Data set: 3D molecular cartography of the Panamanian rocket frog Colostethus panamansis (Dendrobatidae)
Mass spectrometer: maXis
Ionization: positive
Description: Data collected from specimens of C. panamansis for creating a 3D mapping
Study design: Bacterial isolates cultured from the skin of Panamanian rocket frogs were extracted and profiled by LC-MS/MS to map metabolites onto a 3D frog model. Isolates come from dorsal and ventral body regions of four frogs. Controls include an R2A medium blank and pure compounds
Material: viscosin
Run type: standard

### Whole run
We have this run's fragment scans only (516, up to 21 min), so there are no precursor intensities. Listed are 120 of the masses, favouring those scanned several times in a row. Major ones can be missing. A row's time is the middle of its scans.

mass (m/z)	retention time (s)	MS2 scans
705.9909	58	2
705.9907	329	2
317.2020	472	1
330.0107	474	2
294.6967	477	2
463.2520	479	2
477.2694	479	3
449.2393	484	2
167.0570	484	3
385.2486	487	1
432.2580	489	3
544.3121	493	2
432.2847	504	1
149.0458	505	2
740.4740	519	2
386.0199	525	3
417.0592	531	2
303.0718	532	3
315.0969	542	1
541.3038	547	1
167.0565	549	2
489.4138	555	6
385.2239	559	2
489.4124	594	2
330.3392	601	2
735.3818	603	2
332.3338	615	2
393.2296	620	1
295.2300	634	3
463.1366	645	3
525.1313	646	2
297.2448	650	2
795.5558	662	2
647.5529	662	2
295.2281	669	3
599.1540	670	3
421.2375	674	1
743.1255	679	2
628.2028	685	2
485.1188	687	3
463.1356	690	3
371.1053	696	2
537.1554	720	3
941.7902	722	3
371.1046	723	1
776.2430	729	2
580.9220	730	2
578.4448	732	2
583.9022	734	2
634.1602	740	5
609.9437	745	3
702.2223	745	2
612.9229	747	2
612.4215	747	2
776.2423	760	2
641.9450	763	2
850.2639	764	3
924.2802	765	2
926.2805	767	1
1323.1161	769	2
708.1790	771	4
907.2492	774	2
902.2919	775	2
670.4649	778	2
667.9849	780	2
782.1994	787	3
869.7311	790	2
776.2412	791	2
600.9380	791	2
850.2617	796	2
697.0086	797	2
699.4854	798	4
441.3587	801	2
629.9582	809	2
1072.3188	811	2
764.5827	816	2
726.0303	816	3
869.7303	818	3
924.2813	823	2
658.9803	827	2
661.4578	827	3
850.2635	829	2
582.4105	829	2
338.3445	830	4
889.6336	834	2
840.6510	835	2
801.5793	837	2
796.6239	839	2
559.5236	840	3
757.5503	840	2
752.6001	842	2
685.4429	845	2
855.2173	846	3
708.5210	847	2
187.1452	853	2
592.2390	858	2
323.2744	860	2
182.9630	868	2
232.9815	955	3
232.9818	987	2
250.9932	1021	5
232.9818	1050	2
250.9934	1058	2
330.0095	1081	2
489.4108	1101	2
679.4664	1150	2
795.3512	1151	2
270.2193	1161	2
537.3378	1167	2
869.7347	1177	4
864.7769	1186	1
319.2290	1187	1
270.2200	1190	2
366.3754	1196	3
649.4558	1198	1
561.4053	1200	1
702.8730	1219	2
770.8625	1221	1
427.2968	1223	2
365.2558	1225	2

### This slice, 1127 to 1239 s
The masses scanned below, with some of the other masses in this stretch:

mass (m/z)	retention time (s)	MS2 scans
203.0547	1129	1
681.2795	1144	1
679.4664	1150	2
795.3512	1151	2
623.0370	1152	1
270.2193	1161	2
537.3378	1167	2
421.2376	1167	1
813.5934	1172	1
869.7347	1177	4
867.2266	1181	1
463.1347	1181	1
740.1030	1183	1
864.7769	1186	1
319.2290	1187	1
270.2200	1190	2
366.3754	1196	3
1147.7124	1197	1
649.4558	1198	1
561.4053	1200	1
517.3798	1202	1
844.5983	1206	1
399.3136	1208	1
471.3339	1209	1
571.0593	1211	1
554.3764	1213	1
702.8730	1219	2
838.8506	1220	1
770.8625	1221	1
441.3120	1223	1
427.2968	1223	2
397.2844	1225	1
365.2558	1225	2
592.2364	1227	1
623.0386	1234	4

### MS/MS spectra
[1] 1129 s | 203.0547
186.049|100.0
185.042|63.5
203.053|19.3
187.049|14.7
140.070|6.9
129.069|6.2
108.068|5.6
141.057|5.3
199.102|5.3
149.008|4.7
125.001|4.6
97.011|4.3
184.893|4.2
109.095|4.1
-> Likely Diphenylsulfoxide, [O-][S+](c1ccccc1)c1ccccc1 (C12H10OS, [M+H]+). Estimated probability 0.77. Class: Benzene and substituted derivatives. This scan alone may not settle the call.
Peak formulas, by exact mass:
- 203.053: C12H11OS+ (precursor)
- 185.042: C12H9S+ (H2O lost)
- 129.069: C10H9+ (C2H2OS lost)
- 97.011: C5H5S+
Chance of each structure for C12H10OS [M+H]+:
- Diphenylsulfoxide, [O-][S+](c1ccccc1)c1ccccc1 0.77
- something else 0.23

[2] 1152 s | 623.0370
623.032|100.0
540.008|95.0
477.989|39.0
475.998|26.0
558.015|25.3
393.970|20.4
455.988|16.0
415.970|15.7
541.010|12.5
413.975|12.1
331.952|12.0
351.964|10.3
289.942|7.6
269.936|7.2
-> Likely inorganic or metal-containing ion. This scan alone may not settle the call. Estimated probability 0.76.

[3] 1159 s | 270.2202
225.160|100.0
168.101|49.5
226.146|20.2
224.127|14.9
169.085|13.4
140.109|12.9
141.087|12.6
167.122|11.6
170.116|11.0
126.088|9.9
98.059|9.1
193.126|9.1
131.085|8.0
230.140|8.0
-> Tentative composition C14H28N3O2+. This scan alone may not settle the call. Estimated probability 0.68.
Peak formulas, by exact mass:
- 225.160: C12H21N2O2+ (C2H7N lost)
- 170.116: C9H16NO2+
- 168.101: C9H14NO2+
- 131.085: C10H11+
- 98.059: C5H8NO+

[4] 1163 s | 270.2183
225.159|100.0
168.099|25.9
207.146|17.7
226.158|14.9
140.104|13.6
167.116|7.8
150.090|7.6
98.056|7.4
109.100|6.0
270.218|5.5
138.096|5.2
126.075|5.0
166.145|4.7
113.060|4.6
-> Tentative composition C14H28N3O2+. This scan alone may not settle the call. Estimated probability 0.82.
Peak formulas, by exact mass:
- 270.218: C14H28N3O2+ (precursor)
- 225.159: C12H21N2O2+ (C2H7N lost)
- 113.060: C6H9O2+
- 109.100: C8H13+

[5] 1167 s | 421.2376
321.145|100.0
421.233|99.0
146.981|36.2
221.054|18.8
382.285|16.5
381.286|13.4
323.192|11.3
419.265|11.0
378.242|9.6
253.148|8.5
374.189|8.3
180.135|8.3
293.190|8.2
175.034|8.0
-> Tentatively Tri(butoxyethyl)phosphate, CCCCOCCOP(=O)(OCCOCCCC)OCCOCCCC (C18H39O7P, [M+Na]+). Estimated probability 0.58.
Peak formulas, by exact mass:
- 421.233: C18H39NaO7P+ (precursor)
- 321.145: C12H27NaO6P+
- 293.190: C14H30O4P+
- 146.981: C2H5NaO4P+
Chance of each structure for C18H39O7P [M+Na]+:
- Tri(butoxyethyl)phosphate, CCCCOCCOP(=O)(OCCOCCCC)OCCOCCCC 0.58
- something else 0.42

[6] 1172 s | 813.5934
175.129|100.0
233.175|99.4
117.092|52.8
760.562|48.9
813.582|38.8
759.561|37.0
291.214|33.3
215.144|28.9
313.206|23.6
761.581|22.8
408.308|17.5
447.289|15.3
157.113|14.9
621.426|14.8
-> Tentative composition C42H85O14+. Estimated probability 0.59.
Peak formulas, by exact mass:
- 759.561: C42H79O11+ (3 H2O lost)
- 447.289: C30H39O3+
- 233.175: C12H25O4+
- 215.144: C15H19O+
- 117.092: C6H13O2+

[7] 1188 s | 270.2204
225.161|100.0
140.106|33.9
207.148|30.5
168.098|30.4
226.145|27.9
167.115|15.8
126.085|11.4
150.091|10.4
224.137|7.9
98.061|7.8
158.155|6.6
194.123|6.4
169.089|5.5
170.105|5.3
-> Tentative composition C14H28N3O2+. This scan alone may not settle the call. Estimated probability 0.81.
Peak formulas, by exact mass:
- 225.161: C12H21N2O2+ (C2H7N lost)
- 207.148: C12H19N2O+
- 158.155: C9H20NO+
- 140.106: C8H14NO+
- 98.061: C5H8NO+

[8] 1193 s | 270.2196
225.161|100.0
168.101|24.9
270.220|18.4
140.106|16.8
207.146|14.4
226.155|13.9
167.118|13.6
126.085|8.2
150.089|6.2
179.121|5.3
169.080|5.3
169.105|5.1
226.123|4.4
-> Tentative composition C14H28N3O2+. This scan alone may not settle the call. Estimated probability 0.85.
Peak formulas, by exact mass:
- 270.220: C14H28N3O2+ (precursor)
- 226.155: C11H20N3O2+ (C3H8 lost)
- 225.161: C12H21N2O2+ (C2H7N lost)
- 168.101: C9H14NO2+
- 167.118: C9H15N2O+
- 140.106: C8H14NO+

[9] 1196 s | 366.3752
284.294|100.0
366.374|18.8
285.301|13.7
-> [M+H]+ of C24H47NO; probably N-cyclohexyloctadecanamide, CCCCCCCCCCCCCCCCCC(=O)NC1CCCCC1 or a near isomer. Estimated probability 0.78. Class: Fatty Acyls.
Peak formulas, by exact mass:
- 366.374: C24H48NO+ (precursor)
- 284.294: C18H38NO+ (C6H10 lost)

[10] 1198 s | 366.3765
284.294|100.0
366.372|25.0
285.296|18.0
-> [M+H]+ of C24H47NO; probably N-cyclohexyloctadecanamide, CCCCCCCCCCCCCCCCCC(=O)NC1CCCCC1 or a near isomer. Estimated probability 0.78. Class: Fatty Acyls.
Peak formulas, by exact mass:
- 366.372: C24H48NO+ (precursor)
- 284.294: C18H38NO+ (C6H10 lost)

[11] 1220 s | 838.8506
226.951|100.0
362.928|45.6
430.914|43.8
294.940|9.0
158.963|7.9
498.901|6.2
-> Reads as salt cluster ion (C12H8O20F6Na11+). Estimated probability 0.89.

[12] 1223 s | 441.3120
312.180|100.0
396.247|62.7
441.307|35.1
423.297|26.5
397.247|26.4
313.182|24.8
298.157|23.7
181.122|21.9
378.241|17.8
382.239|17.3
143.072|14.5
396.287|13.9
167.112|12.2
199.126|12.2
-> Neutral losses: CH3NO to 396.287, C3H9N to 382.239. Formula: undetermined. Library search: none.

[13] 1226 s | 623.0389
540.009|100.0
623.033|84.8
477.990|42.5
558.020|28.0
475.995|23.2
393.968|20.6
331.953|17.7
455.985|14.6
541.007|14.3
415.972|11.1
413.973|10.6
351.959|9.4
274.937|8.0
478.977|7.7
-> Likely inorganic or metal-containing ion. This scan alone may not settle the call. Estimated probability 0.68.

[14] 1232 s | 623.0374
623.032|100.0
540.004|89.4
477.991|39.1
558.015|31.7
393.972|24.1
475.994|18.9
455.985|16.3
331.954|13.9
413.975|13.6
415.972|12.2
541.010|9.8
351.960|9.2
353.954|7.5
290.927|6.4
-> Likely inorganic or metal-containing ion. This scan alone may not settle the call. Estimated probability 0.70.

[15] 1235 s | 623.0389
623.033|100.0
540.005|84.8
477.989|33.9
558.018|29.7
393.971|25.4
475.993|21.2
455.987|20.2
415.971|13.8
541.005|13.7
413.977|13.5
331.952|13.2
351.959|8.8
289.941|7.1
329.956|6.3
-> Likely inorganic or metal-containing ion. This scan alone may not settle the call. Estimated probability 0.54.

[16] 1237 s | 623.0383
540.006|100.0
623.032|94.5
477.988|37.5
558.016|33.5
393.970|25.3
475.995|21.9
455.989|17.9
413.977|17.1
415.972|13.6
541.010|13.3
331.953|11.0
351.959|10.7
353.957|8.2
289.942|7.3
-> Likely inorganic or metal-containing ion. This scan alone may not settle the call. Estimated probability 0.66.

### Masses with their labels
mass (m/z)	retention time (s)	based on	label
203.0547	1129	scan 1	likely Diphenylsulfoxide, C12H10OS [M+H]+, usually a lab contaminant
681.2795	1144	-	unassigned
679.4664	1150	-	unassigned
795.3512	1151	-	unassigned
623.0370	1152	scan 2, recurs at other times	probably an inorganic or metal-containing ion (perhaps background, or a peak's tail)
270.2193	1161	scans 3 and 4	tentatively C14H28N3O2+
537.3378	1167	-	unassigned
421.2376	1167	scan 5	tentatively Tri(butoxyethyl)phosphate, C18H39O7P [M+Na]+, usually a lab contaminant
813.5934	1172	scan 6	tentatively C42H85O14+
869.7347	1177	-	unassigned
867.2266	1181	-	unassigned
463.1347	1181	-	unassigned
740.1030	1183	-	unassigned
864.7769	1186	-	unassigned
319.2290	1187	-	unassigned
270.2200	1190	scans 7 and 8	tentatively C14H28N3O2+
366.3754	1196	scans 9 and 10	likely N-cyclohexyloctadecanamide or an isomer, C24H47NO [M+H]+, usually a lab contaminant
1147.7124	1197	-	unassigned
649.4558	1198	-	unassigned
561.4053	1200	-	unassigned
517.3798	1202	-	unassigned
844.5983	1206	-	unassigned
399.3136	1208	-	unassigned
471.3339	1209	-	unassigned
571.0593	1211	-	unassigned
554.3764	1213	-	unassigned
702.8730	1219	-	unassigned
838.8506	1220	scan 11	probably a salt cluster ion
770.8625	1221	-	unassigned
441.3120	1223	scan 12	unassigned
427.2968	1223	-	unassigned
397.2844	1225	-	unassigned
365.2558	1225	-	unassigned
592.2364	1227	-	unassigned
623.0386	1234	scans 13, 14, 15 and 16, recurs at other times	probably an inorganic or metal-containing ion (perhaps background, or a peak's tail)